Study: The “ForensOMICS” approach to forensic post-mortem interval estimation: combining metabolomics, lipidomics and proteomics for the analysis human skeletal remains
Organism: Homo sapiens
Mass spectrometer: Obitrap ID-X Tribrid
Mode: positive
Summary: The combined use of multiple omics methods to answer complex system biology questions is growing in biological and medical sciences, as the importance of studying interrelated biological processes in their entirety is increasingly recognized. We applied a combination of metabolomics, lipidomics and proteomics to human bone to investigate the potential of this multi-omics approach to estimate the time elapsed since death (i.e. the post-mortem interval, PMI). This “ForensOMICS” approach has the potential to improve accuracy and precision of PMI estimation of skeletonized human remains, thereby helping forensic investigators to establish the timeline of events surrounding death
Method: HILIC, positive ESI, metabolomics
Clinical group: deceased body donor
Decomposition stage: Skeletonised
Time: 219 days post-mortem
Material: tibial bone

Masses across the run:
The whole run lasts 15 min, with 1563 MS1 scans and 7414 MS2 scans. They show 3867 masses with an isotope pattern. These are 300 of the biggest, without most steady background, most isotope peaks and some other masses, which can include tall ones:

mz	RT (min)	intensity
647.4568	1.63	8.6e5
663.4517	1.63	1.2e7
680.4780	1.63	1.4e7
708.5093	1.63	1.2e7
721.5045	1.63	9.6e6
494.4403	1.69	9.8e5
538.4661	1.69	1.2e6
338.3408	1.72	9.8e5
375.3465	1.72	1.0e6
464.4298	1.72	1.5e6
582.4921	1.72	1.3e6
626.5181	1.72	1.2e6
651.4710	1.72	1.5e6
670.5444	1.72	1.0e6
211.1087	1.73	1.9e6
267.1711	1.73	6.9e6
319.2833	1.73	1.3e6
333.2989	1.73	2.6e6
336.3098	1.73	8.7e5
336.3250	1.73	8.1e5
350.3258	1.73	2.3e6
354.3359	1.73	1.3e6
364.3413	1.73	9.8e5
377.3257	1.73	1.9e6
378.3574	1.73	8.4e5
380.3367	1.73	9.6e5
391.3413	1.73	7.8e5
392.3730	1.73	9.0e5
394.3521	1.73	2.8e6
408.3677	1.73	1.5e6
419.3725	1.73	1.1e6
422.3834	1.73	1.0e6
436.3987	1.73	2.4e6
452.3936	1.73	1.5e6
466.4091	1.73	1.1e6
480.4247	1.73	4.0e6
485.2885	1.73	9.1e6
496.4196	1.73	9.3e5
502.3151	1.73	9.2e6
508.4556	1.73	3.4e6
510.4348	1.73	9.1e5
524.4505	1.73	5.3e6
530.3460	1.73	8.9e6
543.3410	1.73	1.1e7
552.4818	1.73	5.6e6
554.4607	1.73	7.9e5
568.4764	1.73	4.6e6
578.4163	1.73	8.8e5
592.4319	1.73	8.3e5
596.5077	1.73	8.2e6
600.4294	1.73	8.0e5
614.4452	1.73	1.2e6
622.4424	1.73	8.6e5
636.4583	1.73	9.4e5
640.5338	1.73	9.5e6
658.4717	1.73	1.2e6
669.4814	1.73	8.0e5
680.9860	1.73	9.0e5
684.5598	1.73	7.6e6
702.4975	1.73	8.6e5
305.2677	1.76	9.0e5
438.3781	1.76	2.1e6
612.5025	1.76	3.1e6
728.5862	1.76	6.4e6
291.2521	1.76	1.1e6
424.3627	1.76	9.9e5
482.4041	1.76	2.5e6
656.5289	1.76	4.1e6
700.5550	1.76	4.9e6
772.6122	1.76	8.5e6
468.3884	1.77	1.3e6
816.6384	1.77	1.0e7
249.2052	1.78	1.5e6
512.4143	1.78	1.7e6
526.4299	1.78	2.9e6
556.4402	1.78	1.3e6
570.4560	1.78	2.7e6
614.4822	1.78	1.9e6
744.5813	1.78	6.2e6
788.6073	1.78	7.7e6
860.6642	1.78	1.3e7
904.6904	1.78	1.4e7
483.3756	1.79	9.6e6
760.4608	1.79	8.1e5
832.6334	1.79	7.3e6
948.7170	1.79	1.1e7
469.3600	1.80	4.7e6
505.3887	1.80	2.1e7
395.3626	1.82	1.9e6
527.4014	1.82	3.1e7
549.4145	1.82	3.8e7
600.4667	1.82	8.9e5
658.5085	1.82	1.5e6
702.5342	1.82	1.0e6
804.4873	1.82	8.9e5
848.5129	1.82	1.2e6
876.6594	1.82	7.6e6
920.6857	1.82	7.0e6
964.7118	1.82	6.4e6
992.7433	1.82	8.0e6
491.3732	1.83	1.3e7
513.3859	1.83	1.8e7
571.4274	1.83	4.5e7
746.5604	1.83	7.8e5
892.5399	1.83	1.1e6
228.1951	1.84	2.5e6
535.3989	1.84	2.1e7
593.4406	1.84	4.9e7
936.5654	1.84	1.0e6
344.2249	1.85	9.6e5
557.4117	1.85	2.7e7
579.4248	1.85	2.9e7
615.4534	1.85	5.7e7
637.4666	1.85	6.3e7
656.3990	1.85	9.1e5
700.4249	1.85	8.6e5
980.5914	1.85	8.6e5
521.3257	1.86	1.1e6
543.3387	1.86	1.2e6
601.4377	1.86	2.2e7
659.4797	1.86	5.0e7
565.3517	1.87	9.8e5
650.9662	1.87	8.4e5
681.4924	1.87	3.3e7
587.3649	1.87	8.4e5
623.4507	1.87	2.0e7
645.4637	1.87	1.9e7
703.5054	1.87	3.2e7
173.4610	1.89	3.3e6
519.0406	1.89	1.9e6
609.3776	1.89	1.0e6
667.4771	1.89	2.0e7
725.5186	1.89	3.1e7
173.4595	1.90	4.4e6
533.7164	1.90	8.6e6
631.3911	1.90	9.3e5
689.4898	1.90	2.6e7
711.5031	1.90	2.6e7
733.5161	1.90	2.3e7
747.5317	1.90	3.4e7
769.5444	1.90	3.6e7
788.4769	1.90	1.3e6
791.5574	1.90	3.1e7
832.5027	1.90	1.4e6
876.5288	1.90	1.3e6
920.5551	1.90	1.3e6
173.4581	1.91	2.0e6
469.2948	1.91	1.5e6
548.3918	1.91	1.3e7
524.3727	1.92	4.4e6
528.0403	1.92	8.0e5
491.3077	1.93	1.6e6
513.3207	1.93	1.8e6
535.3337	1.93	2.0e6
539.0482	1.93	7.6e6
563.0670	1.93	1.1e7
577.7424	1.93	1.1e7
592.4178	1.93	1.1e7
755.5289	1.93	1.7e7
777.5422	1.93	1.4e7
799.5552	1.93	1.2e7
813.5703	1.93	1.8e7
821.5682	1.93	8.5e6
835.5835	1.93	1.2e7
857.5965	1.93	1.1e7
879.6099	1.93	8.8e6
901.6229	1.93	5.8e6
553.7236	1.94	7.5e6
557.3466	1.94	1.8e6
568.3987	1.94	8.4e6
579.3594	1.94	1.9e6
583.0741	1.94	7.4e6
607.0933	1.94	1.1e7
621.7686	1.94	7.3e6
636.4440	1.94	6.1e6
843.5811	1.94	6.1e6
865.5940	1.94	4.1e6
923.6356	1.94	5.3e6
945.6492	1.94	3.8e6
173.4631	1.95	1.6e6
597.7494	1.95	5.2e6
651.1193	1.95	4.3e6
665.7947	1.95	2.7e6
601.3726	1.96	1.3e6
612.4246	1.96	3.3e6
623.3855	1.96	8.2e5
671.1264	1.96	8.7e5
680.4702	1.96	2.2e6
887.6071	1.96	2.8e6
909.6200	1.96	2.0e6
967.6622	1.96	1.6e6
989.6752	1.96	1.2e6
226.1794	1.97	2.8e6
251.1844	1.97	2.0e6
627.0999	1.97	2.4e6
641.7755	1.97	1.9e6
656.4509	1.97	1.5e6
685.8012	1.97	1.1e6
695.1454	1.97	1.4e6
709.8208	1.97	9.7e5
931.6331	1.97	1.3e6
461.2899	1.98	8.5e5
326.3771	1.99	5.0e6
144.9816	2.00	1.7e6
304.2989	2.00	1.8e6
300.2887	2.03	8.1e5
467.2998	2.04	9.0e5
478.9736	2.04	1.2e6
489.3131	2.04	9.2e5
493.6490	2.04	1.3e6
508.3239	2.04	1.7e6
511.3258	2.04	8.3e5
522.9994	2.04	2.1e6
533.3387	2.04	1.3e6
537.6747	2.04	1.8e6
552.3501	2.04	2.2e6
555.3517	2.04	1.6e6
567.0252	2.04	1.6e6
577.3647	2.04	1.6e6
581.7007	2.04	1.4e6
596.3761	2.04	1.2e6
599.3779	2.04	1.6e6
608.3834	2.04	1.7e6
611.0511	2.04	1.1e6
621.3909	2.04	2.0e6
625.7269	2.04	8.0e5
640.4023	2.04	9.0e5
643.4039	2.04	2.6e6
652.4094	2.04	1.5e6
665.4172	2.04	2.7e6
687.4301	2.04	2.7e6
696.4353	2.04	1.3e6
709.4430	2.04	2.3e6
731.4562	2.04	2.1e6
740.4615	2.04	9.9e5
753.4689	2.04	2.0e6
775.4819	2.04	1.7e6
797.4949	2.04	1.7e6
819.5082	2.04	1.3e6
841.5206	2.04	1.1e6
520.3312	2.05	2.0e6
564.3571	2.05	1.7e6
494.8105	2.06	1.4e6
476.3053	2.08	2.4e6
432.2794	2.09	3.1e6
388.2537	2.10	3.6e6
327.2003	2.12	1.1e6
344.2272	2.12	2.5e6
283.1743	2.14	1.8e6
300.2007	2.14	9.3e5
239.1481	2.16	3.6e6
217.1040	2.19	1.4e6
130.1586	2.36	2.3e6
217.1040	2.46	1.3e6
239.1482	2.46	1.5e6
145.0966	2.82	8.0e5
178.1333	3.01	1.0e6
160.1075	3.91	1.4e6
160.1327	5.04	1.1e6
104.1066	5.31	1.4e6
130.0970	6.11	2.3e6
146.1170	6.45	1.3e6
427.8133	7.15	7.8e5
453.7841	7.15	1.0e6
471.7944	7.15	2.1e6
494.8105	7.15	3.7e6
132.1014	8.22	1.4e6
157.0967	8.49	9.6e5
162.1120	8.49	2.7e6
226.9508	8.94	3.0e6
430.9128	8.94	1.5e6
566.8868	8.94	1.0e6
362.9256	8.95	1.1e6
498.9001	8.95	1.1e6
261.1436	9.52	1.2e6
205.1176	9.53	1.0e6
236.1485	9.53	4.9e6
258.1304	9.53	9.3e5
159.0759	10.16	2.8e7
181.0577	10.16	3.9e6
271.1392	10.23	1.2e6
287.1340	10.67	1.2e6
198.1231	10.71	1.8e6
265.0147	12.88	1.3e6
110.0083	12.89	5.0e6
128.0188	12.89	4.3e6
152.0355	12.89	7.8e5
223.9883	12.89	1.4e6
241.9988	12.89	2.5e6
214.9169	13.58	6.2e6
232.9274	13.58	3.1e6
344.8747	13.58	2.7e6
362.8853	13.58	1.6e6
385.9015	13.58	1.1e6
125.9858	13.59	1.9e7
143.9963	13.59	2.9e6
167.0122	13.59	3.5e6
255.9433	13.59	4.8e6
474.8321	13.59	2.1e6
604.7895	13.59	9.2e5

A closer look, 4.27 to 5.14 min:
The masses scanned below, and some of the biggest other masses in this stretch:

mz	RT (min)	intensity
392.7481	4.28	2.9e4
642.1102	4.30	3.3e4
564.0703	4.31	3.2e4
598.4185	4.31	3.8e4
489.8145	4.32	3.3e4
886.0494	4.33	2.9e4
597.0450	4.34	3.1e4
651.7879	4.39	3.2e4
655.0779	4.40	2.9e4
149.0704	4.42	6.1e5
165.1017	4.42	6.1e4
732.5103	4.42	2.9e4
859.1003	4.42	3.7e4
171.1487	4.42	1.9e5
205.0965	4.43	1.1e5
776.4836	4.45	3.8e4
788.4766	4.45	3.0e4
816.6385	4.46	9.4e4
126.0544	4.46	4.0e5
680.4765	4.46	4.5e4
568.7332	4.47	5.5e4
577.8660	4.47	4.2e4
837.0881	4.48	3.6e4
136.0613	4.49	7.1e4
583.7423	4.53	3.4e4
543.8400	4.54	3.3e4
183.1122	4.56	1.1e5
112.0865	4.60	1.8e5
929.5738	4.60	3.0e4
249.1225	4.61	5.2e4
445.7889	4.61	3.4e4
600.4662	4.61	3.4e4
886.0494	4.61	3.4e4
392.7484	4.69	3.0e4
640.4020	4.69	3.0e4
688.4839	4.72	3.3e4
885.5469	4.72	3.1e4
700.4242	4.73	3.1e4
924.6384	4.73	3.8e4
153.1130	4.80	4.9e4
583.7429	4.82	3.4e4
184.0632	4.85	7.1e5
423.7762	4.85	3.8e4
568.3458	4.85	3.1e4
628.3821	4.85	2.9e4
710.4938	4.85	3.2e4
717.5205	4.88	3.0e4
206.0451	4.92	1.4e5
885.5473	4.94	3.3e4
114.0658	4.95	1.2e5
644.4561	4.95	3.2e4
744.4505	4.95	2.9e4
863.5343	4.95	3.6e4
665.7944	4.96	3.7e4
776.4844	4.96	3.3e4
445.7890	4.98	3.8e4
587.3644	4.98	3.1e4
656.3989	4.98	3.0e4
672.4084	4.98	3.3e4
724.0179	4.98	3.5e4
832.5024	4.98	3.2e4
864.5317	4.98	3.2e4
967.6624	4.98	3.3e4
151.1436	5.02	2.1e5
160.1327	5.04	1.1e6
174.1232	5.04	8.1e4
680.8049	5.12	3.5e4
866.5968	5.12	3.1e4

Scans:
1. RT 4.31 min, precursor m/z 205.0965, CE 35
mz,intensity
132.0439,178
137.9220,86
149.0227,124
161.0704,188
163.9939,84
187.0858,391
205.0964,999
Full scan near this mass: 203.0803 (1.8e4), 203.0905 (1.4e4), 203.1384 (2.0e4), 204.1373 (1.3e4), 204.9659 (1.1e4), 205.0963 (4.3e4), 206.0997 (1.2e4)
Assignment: Ion formula C11H13N2O2+; adduct and structure open.
Peak assignments: 205.0964: C11H13N2O2+ (precursor) | 187.0858: C11H11N2O+ (loss of H2O) | 161.0704: C9H9N2O+ (loss of C2H4O) | 132.0439: C8H6NO+ (loss of C3H7NO)

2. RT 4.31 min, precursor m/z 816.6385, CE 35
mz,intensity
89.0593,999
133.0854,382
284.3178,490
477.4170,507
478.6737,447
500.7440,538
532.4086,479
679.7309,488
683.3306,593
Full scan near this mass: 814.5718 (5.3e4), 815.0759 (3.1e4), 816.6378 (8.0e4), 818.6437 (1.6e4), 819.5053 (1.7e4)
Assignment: Tentative composition C42H90NO13+. Some main peaks are unassigned, so the spectrum may be mixed.

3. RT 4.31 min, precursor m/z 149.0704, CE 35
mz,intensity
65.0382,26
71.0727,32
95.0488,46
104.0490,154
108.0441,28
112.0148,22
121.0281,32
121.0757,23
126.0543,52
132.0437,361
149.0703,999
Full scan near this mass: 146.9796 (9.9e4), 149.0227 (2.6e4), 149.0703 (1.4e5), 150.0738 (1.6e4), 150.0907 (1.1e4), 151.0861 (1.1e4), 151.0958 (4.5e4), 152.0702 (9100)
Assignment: Ion formula C8H9N2O+; adduct and structure open.
Peak assignments: 149.0703: C8H9N2O+ (precursor) | 132.0437: C8H6NO+ (loss of NH3) | 121.0757: C7H9N2+ (loss of CO) | 108.0441: C6H6NO+ (loss of C2H3N) | 104.0490: C7H6N+ (loss of CH3NO) | 95.0488: C6H7O+ (loss of C2H2N2) | 65.0382: C5H5+ (loss of C3H4N2O)

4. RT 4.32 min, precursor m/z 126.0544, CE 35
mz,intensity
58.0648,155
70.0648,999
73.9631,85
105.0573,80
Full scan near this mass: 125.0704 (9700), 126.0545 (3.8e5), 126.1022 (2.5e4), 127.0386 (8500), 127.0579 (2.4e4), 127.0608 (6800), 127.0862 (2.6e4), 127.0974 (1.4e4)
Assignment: Ion formula C6H8NO2+; adduct and structure open.
Peak assignments: 70.0648: C4H8N+ (loss of C2O2)

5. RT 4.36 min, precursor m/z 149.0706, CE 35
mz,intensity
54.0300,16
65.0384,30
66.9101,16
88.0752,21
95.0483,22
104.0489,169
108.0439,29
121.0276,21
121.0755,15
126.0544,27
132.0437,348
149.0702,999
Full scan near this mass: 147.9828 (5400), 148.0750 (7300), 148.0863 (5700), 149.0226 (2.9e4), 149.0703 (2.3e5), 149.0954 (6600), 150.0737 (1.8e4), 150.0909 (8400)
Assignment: Ion formula C8H9N2O+; adduct and structure open.
Peak assignments: 149.0702: C8H9N2O+ (precursor) | 132.0437: C8H6NO+ (loss of NH3) | 121.0755: C7H9N2+ (loss of CO) | 108.0439: C6H6NO+ (loss of C2H3N) | 104.0489: C7H6N+ (loss of CH3NO) | 95.0483: C6H7O+ (loss of C2H2N2) | 65.0384: C5H5+ (loss of C3H4N2O)

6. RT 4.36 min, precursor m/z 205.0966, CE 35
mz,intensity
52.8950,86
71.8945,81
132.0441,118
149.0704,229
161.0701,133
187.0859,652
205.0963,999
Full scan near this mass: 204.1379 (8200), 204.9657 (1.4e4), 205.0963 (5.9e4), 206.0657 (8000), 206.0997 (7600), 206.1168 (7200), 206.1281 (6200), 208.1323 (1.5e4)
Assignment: Ion formula C11H13N2O2+; adduct and structure open.
Peak assignments: 205.0963: C11H13N2O2+ (precursor) | 187.0859: C11H11N2O+ (loss of H2O) | 161.0701: C9H9N2O+ (loss of C2H4O) | 149.0704: C8H9N2O+ (loss of C3H4O) | 132.0441: C8H6NO+ (loss of C3H7NO)

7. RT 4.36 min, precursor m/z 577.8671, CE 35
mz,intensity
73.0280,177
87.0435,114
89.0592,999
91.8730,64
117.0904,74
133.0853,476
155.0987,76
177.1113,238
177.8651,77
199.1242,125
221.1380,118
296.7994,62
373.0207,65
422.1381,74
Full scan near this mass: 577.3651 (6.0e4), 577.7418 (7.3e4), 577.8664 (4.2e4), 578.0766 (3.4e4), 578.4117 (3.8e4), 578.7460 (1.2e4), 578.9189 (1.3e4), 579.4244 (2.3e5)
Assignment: Formula: undetermined. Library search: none. The spectrum may be mixed.

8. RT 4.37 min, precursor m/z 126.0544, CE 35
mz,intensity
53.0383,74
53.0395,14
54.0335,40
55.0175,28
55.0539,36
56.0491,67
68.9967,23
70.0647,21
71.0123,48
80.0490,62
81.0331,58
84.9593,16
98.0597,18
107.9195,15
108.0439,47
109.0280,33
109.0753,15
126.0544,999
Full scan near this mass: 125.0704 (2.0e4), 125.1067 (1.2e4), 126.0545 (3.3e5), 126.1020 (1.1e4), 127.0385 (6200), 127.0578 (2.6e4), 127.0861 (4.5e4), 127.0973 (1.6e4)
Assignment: C6H8NO2+; most likely C6H7NO2 as [M+H]+. No structure assigned.
Peak assignments: 126.0544: C6H8NO2+ (precursor) | 109.0280: C6H5O2+ (loss of NH3) | 108.0439: C6H6NO+ (loss of H2O) | 98.0597: C5H8NO+ (loss of CO) | 81.0331: C5H5O+ (loss of CH3NO) | 80.0490: C5H6N+ (loss of CH2O2) | 71.0123: C3H3O2+ (loss of C3H5N) | 70.0647: C4H8N+ (loss of C2O2) | 68.9967: C3HO2+ (loss of C3H7N) | 56.0491: C3H6N+ (loss of C3H2O2) | 55.0539: C4H7+ (loss of C2HNO2) | 55.0175: C3H3O+ (loss of C3H5NO) | 54.0335: C3H4N+ (loss of C3H4O2) | 53.0383: C4H5+ (loss of C2H3NO2)
Possible structures for C6H7NO2 [M+H]+ (probability): 2-methyl-4H-1,4-oxazepin-5-one, CC1=CNC(=O)C=CO1, p=0.06 | Cc1occc(=O)c1N (in silico), p=0.04 | Cc1c(N)occc1=O (in silico), p=0.03 | other, p=0.87

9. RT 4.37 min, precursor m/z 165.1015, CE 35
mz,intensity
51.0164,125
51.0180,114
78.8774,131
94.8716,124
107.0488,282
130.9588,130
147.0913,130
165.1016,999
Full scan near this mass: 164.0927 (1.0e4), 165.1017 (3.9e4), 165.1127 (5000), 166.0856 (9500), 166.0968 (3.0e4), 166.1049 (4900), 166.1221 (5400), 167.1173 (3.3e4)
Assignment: Ion formula C9H13N2O+; adduct and structure open. A better scan would help confirm this.

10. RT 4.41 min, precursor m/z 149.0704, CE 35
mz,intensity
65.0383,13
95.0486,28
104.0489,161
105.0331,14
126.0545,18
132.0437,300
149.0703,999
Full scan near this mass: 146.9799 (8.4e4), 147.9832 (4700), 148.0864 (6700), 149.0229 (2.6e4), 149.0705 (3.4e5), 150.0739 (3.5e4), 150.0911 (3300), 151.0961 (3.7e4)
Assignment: Ion formula C8H9N2O+; adduct and structure open.
Peak assignments: 149.0703: C8H9N2O+ (precursor) | 132.0437: C8H6NO+ (loss of NH3) | 105.0331: C7H5O+ (loss of CH4N2) | 104.0489: C7H6N+ (loss of CH3NO) | 95.0486: C6H7O+ (loss of C2H2N2) | 65.0383: C5H5+ (loss of C3H4N2O)

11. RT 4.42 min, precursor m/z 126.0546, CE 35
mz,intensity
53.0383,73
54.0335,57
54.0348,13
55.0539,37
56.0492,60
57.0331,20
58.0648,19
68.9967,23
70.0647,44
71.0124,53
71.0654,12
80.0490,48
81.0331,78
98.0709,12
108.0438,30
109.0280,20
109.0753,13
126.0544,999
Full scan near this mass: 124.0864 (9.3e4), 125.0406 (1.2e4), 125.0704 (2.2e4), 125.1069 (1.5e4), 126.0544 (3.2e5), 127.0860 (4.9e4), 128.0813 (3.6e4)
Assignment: C6H8NO2+; most likely C6H7NO2 as [M+H]+. No structure assigned.
Peak assignments: 126.0544: C6H8NO2+ (precursor) | 109.0280: C6H5O2+ (loss of NH3) | 108.0438: C6H6NO+ (loss of H2O) | 81.0331: C5H5O+ (loss of CH3NO) | 80.0490: C5H6N+ (loss of CH2O2) | 71.0124: C3H3O2+ (loss of C3H5N) | 70.0647: C4H8N+ (loss of C2O2) | 68.9967: C3HO2+ (loss of C3H7N) | 57.0331: C3H5O+ (loss of C3H3NO) | 56.0492: C3H6N+ (loss of C3H2O2) | 55.0539: C4H7+ (loss of C2HNO2) | 54.0335: C3H4N+ (loss of C3H4O2) | 53.0383: C4H5+ (loss of C2H3NO2)
Possible structures for C6H7NO2 [M+H]+ (probability): 2-methyl-4H-1,4-oxazepin-5-one, CC1=CNC(=O)C=CO1, p=0.06 | Cc1occc(=O)c1N (in silico), p=0.04 | Cc1c(N)occc1=O (in silico), p=0.03 | other, p=0.87

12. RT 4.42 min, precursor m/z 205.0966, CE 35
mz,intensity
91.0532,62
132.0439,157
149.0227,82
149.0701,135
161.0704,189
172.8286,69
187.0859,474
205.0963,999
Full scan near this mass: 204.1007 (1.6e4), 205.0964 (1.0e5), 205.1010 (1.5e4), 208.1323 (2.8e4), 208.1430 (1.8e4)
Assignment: Ion formula C11H13N2O2+; adduct and structure open.
Peak assignments: 205.0963: C11H13N2O2+ (precursor) | 187.0859: C11H11N2O+ (loss of H2O) | 161.0704: C9H9N2O+ (loss of C2H4O) | 149.0701: C8H9N2O+ (loss of C3H4O) | 132.0439: C8H6NO+ (loss of C3H7NO) | 91.0532: C7H7+

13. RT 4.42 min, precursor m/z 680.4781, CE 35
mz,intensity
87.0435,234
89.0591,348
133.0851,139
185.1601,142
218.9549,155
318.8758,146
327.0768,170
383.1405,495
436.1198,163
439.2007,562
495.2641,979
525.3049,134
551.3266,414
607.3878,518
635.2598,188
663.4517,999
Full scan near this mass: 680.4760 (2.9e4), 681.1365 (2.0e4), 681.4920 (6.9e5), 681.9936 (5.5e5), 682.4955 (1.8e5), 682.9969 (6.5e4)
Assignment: C42H67NO4P+; most likely C42H63O4P as [M+NH4]+. No structure assigned.
Peak assignments: 663.4517: C42H64O4P+ (loss of NH3) | 607.3878: C38H56O4P+ (loss of C4H11N) | 551.3266: C34H48O4P+ | 495.2641: C30H40O4P+ | 439.2007: C26H32O4P+ | 327.0768: C18H16O4P+

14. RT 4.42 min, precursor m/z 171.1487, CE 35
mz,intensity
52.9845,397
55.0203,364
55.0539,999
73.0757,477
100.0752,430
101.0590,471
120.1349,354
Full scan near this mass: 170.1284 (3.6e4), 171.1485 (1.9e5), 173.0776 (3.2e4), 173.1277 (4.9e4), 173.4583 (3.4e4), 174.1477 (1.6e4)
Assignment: C9H19N2O+; most likely C9H18N2O as [M+H]+. No structure assigned.
Peak assignments: 100.0752: C5H10NO+ (loss of C4H9N) | 73.0757: C3H9N2+ (loss of C6H10O) | 55.0539: C4H7+

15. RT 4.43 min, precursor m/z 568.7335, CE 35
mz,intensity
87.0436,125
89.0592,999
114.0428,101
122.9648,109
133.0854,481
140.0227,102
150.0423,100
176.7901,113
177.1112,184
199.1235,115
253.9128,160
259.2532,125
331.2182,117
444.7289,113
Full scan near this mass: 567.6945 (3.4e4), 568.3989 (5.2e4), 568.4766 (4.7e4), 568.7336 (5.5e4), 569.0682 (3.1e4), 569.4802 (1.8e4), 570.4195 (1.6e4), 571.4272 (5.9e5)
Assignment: Formula: undetermined. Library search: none. The spectrum may be mixed.

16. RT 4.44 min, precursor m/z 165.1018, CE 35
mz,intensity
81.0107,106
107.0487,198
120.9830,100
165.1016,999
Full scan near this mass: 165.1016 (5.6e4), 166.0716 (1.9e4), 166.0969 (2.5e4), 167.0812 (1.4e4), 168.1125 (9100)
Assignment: C9H13N2O+; most likely C9H12N2O as [M+H]+. No structure assigned.

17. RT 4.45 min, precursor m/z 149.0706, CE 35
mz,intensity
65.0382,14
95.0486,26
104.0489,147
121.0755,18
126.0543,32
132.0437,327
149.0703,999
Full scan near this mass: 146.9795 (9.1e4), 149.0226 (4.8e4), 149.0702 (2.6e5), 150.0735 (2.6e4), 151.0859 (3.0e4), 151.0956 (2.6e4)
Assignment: Ion formula C8H9N2O+; adduct and structure open.
Peak assignments: 149.0703: C8H9N2O+ (precursor) | 132.0437: C8H6NO+ (loss of NH3) | 121.0755: C7H9N2+ (loss of CO) | 104.0489: C7H6N+ (loss of CH3NO) | 95.0486: C6H7O+ (loss of C2H2N2) | 65.0382: C5H5+ (loss of C3H4N2O)

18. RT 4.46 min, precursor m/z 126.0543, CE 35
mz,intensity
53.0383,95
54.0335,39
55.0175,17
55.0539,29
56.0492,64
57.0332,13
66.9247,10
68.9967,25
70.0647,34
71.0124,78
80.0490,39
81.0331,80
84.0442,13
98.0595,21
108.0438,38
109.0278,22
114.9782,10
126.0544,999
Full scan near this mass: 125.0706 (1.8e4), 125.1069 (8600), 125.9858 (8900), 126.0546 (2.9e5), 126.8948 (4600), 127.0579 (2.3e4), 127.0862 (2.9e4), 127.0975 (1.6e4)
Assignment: C6H8NO2+; most likely C6H7NO2 as [M+H]+. No structure assigned.
Peak assignments: 126.0544: C6H8NO2+ (precursor) | 109.0278: C6H5O2+ (loss of NH3) | 108.0438: C6H6NO+ (loss of H2O) | 98.0595: C5H8NO+ (loss of CO) | 84.0442: C4H6NO+ (loss of C2H2O) | 81.0331: C5H5O+ (loss of CH3NO) | 80.0490: C5H6N+ (loss of CH2O2) | 71.0124: C3H3O2+ (loss of C3H5N) | 70.0647: C4H8N+ (loss of C2O2) | 68.9967: C3HO2+ (loss of C3H7N) | 57.0332: C3H5O+ (loss of C3H3NO) | 56.0492: C3H6N+ (loss of C3H2O2) | 55.0539: C4H7+ (loss of C2HNO2) | 55.0175: C3H3O+ (loss of C3H5NO) | 54.0335: C3H4N+ (loss of C3H4O2) | 53.0383: C4H5+ (loss of C2H3NO2)
Possible structures for C6H7NO2 [M+H]+ (probability): 2-methyl-4H-1,4-oxazepin-5-one, CC1=CNC(=O)C=CO1, p=0.06 | Cc1occc(=O)c1N (in silico), p=0.04 | Cc1c(N)occc1=O (in silico), p=0.03 | other, p=0.87

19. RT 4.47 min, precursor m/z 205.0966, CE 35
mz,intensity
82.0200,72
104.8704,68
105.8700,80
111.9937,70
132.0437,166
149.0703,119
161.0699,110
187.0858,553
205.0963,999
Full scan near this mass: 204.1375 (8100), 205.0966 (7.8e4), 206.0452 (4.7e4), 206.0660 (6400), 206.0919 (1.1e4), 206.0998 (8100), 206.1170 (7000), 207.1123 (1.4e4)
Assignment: Ion formula C11H13N2O2+; adduct and structure open.
Peak assignments: 205.0963: C11H13N2O2+ (precursor) | 187.0858: C11H11N2O+ (loss of H2O) | 161.0699: C9H9N2O+ (loss of C2H4O) | 149.0703: C8H9N2O+ (loss of C3H4O) | 132.0437: C8H6NO+ (loss of C3H7NO)

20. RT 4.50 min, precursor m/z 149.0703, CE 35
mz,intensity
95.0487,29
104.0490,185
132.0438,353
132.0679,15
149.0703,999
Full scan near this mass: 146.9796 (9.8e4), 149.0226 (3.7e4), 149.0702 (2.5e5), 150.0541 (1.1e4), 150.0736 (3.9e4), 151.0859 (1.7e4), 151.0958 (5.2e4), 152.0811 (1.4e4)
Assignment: Ion formula C8H9N2O+; adduct and structure open.
Peak assignments: 149.0703: C8H9N2O+ (precursor) | 132.0438: C8H6NO+ (loss of NH3) | 104.0490: C7H6N+ (loss of CH3NO) | 95.0487: C6H7O+ (loss of C2H2N2)

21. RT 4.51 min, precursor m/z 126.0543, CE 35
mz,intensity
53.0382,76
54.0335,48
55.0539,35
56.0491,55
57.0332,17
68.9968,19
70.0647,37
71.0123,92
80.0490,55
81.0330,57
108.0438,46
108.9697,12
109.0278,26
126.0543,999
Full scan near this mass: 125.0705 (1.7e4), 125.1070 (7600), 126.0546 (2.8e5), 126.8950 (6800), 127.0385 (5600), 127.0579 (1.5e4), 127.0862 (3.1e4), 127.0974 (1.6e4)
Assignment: C6H8NO2+; most likely C6H7NO2 as [M+H]+. No structure assigned.
Peak assignments: 126.0543: C6H8NO2+ (precursor) | 109.0278: C6H5O2+ (loss of NH3) | 108.0438: C6H6NO+ (loss of H2O) | 81.0330: C5H5O+ (loss of CH3NO) | 80.0490: C5H6N+ (loss of CH2O2) | 71.0123: C3H3O2+ (loss of C3H5N) | 70.0647: C4H8N+ (loss of C2O2) | 68.9968: C3HO2+ (loss of C3H7N) | 57.0332: C3H5O+ (loss of C3H3NO) | 56.0491: C3H6N+ (loss of C3H2O2) | 55.0539: C4H7+ (loss of C2HNO2) | 54.0335: C3H4N+ (loss of C3H4O2) | 53.0382: C4H5+ (loss of C2H3NO2)
Possible structures for C6H7NO2 [M+H]+ (probability): 2-methyl-4H-1,4-oxazepin-5-one, CC1=CNC(=O)C=CO1, p=0.06 | Cc1occc(=O)c1N (in silico), p=0.04 | Cc1c(N)occc1=O (in silico), p=0.03 | other, p=0.87

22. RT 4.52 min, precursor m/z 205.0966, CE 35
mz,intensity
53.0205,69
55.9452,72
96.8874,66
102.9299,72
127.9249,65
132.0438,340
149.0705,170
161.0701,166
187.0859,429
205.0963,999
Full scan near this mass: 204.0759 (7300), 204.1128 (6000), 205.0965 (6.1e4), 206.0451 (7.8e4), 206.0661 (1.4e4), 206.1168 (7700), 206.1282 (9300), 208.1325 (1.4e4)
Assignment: Ion formula C11H13N2O2+; adduct and structure open.
Peak assignments: 205.0963: C11H13N2O2+ (precursor) | 187.0859: C11H11N2O+ (loss of H2O) | 161.0701: C9H9N2O+ (loss of C2H4O) | 149.0705: C8H9N2O+ (loss of C3H4O) | 132.0438: C8H6NO+ (loss of C3H7NO)

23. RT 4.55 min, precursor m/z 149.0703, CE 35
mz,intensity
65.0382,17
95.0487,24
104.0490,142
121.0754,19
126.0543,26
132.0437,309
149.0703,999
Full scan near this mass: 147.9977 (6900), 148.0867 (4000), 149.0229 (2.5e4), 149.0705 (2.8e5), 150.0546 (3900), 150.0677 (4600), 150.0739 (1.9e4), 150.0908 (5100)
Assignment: Ion formula C8H9N2O+; adduct and structure open.
Peak assignments: 149.0703: C8H9N2O+ (precursor) | 132.0437: C8H6NO+ (loss of NH3) | 121.0754: C7H9N2+ (loss of CO) | 104.0490: C7H6N+ (loss of CH3NO) | 95.0487: C6H7O+ (loss of C2H2N2) | 65.0382: C5H5+ (loss of C3H4N2O)

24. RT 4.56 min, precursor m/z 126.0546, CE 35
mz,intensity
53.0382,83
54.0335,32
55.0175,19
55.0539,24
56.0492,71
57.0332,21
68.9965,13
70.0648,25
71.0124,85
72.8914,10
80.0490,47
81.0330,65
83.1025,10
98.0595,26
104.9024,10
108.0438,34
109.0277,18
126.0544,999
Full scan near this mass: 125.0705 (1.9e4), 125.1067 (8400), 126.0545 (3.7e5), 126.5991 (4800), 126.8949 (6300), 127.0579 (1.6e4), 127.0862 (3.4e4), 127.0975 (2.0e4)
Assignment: C6H8NO2+; most likely C6H7NO2 as [M+H]+. No structure assigned.
Peak assignments: 126.0544: C6H8NO2+ (precursor) | 109.0277: C6H5O2+ (loss of NH3) | 108.0438: C6H6NO+ (loss of H2O) | 98.0595: C5H8NO+ (loss of CO) | 81.0330: C5H5O+ (loss of CH3NO) | 80.0490: C5H6N+ (loss of CH2O2) | 71.0124: C3H3O2+ (loss of C3H5N) | 70.0648: C4H8N+ (loss of C2O2) | 68.9965: C3HO2+ (loss of C3H7N) | 57.0332: C3H5O+ (loss of C3H3NO) | 56.0492: C3H6N+ (loss of C3H2O2) | 55.0539: C4H7+ (loss of C2HNO2) | 55.0175: C3H3O+ (loss of C3H5NO) | 54.0335: C3H4N+ (loss of C3H4O2) | 53.0382: C4H5+ (loss of C2H3NO2)
Possible structures for C6H7NO2 [M+H]+ (probability): 2-methyl-4H-1,4-oxazepin-5-one, CC1=CNC(=O)C=CO1, p=0.06 | Cc1occc(=O)c1N (in silico), p=0.04 | Cc1c(N)occc1=O (in silico), p=0.03 | other, p=0.87

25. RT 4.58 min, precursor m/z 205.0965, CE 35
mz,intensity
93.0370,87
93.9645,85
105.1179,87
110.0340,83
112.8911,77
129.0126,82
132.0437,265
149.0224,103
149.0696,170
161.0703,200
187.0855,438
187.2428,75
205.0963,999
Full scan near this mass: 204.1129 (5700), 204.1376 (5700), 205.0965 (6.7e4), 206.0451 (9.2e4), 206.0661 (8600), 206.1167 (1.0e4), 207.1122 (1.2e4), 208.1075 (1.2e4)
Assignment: Tentative composition C11H13N2O2+. This spectrum alone may not be enough to confirm it.
Peak assignments: 205.0963: C11H13N2O2+ (precursor) | 187.0855: C11H11N2O+ (loss of H2O) | 161.0703: C9H9N2O+ (loss of C2H4O) | 149.0696: C8H9N2O+ (loss of C3H4O) | 132.0437: C8H6NO+ (loss of C3H7NO)

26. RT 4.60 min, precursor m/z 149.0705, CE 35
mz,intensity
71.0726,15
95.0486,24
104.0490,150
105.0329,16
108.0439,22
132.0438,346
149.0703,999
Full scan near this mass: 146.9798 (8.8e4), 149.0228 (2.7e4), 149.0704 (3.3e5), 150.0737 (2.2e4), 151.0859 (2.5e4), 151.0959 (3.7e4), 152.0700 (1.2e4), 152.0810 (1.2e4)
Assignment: Ion formula C8H9N2O+; adduct and structure open.
Peak assignments: 149.0703: C8H9N2O+ (precursor) | 132.0438: C8H6NO+ (loss of NH3) | 108.0439: C6H6NO+ (loss of C2H3N) | 105.0329: C7H5O+ (loss of CH4N2) | 104.0490: C7H6N+ (loss of CH3NO) | 95.0486: C6H7O+ (loss of C2H2N2)

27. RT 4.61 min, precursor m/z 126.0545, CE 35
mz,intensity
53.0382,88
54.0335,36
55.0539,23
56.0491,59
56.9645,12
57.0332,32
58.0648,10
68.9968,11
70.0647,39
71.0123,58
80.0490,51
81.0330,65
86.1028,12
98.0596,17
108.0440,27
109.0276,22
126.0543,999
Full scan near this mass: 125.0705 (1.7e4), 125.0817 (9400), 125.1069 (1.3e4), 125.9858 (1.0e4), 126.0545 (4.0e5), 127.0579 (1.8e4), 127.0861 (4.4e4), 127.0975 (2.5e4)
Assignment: C6H8NO2+; most likely C6H7NO2 as [M+H]+. No structure assigned.
Peak assignments: 126.0543: C6H8NO2+ (precursor) | 109.0276: C6H5O2+ (loss of NH3) | 108.0440: C6H6NO+ (loss of H2O) | 98.0596: C5H8NO+ (loss of CO) | 81.0330: C5H5O+ (loss of CH3NO) | 80.0490: C5H6N+ (loss of CH2O2) | 71.0123: C3H3O2+ (loss of C3H5N) | 70.0647: C4H8N+ (loss of C2O2) | 68.9968: C3HO2+ (loss of C3H7N) | 57.0332: C3H5O+ (loss of C3H3NO) | 56.0491: C3H6N+ (loss of C3H2O2) | 55.0539: C4H7+ (loss of C2HNO2) | 54.0335: C3H4N+ (loss of C3H4O2) | 53.0382: C4H5+ (loss of C2H3NO2)
Possible structures for C6H7NO2 [M+H]+ (probability): 2-methyl-4H-1,4-oxazepin-5-one, CC1=CNC(=O)C=CO1, p=0.06 | Cc1occc(=O)c1N (in silico), p=0.04 | Cc1c(N)occc1=O (in silico), p=0.03 | other, p=0.87

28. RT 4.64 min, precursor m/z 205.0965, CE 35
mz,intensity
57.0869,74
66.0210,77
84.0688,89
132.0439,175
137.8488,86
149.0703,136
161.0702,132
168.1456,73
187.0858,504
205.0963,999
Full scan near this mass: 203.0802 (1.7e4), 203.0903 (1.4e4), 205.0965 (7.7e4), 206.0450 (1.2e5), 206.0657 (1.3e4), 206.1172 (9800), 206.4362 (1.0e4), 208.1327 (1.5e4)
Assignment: Ion formula C11H13N2O2+; adduct and structure open.
Peak assignments: 205.0963: C11H13N2O2+ (precursor) | 187.0858: C11H11N2O+ (loss of H2O) | 161.0702: C9H9N2O+ (loss of C2H4O) | 149.0703: C8H9N2O+ (loss of C3H4O) | 132.0439: C8H6NO+ (loss of C3H7NO) | 66.0210: C3H2N2+•

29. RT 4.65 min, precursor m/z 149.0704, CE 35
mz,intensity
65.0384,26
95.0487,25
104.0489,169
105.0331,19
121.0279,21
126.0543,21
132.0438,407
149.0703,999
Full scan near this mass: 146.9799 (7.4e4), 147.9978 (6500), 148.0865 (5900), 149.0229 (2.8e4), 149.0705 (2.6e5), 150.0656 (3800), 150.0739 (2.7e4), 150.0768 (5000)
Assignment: Ion formula C8H9N2O+; adduct and structure open.
Peak assignments: 149.0703: C8H9N2O+ (precursor) | 132.0438: C8H6NO+ (loss of NH3) | 105.0331: C7H5O+ (loss of CH4N2) | 104.0489: C7H6N+ (loss of CH3NO) | 95.0487: C6H7O+ (loss of C2H2N2) | 65.0384: C5H5+ (loss of C3H4N2O)

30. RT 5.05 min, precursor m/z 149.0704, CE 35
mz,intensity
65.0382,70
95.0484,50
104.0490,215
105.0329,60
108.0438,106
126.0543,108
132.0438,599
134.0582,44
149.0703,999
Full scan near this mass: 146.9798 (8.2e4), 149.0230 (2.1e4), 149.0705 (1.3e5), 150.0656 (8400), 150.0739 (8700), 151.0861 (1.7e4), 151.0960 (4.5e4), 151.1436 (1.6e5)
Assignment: C8H9N2O+; most likely C8H8N2O as [M+H]+. No structure assigned.
Peak assignments: 149.0703: C8H9N2O+ (precursor) | 132.0438: C8H6NO+ (loss of NH3) | 108.0438: C6H6NO+ (loss of C2H3N) | 105.0329: C7H5O+ (loss of CH4N2) | 104.0490: C7H6N+ (loss of CH3NO) | 95.0484: C6H7O+ (loss of C2H2N2) | 65.0382: C5H5+ (loss of C3H4N2O)

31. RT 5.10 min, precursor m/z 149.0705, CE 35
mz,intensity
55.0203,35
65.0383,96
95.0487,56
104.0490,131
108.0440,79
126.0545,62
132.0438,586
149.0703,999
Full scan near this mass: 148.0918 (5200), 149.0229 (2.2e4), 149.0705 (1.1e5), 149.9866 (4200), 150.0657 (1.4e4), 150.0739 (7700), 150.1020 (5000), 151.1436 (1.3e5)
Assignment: C8H9N2O+; most likely C8H8N2O as [M+H]+. No structure assigned.
Peak assignments: 149.0703: C8H9N2O+ (precursor) | 132.0438: C8H6NO+ (loss of NH3) | 108.0440: C6H6NO+ (loss of C2H3N) | 104.0490: C7H6N+ (loss of CH3NO) | 95.0487: C6H7O+ (loss of C2H2N2) | 65.0383: C5H5+ (loss of C3H4N2O)

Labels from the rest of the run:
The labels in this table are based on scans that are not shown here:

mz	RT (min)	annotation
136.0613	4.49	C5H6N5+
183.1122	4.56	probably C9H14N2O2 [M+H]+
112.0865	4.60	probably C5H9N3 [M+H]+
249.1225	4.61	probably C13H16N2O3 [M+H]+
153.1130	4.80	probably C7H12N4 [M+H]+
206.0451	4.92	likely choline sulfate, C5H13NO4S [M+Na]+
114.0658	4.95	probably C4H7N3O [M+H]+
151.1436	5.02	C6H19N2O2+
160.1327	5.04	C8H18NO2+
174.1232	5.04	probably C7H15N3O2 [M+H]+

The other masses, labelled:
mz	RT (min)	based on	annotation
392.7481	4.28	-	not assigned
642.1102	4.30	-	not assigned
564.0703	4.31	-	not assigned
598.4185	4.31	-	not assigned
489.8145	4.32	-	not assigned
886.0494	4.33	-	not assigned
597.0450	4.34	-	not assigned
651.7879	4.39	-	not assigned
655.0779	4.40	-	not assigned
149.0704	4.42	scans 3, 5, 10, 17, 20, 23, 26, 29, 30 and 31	probably C8H8N2O [M+H]+
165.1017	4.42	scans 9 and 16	probably C9H12N2O [M+H]+
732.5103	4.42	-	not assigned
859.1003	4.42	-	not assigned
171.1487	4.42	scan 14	probably C9H18N2O [M+H]+
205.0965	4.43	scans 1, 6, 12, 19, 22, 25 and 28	C11H13N2O2+
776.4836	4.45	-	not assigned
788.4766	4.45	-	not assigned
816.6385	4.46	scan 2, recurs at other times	tentatively C42H90NO13+ (the spectrum may be mixed) (perhaps background, or a peak's tail)
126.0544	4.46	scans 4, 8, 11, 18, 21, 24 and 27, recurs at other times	probably C6H7NO2 [M+H]+ (perhaps background, or a peak's tail)
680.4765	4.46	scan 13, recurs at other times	probably C42H63O4P [M+NH4]+ (perhaps background, or a peak's tail)
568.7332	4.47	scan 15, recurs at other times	not assigned (perhaps background, or a peak's tail)
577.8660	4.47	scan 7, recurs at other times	not assigned (perhaps background, or a peak's tail)
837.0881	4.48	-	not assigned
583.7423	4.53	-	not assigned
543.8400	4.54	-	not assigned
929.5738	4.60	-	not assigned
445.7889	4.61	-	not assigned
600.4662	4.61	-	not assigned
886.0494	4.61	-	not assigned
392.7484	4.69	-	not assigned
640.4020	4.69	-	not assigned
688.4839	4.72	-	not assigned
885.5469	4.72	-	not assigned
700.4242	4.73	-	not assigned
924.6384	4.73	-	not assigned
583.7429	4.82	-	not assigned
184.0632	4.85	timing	probably [M+H]+ of the molecule that gives 206.0451 (likely choline sulfate)
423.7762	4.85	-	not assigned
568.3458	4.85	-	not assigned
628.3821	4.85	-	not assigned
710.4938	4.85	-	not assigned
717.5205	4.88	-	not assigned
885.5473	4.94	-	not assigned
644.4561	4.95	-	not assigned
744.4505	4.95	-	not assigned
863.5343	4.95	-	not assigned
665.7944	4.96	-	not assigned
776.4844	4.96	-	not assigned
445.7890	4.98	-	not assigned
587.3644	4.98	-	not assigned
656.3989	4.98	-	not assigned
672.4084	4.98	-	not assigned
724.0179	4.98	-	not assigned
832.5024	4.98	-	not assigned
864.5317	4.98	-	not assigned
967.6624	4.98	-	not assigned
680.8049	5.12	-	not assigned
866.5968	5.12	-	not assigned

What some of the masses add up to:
- At 4.92 min, 2 masses probably come from one molecule, likely choline sulfate (C5H13NO4S): 206.0451 [M+Na]+ and 184.0632 [M+H]+.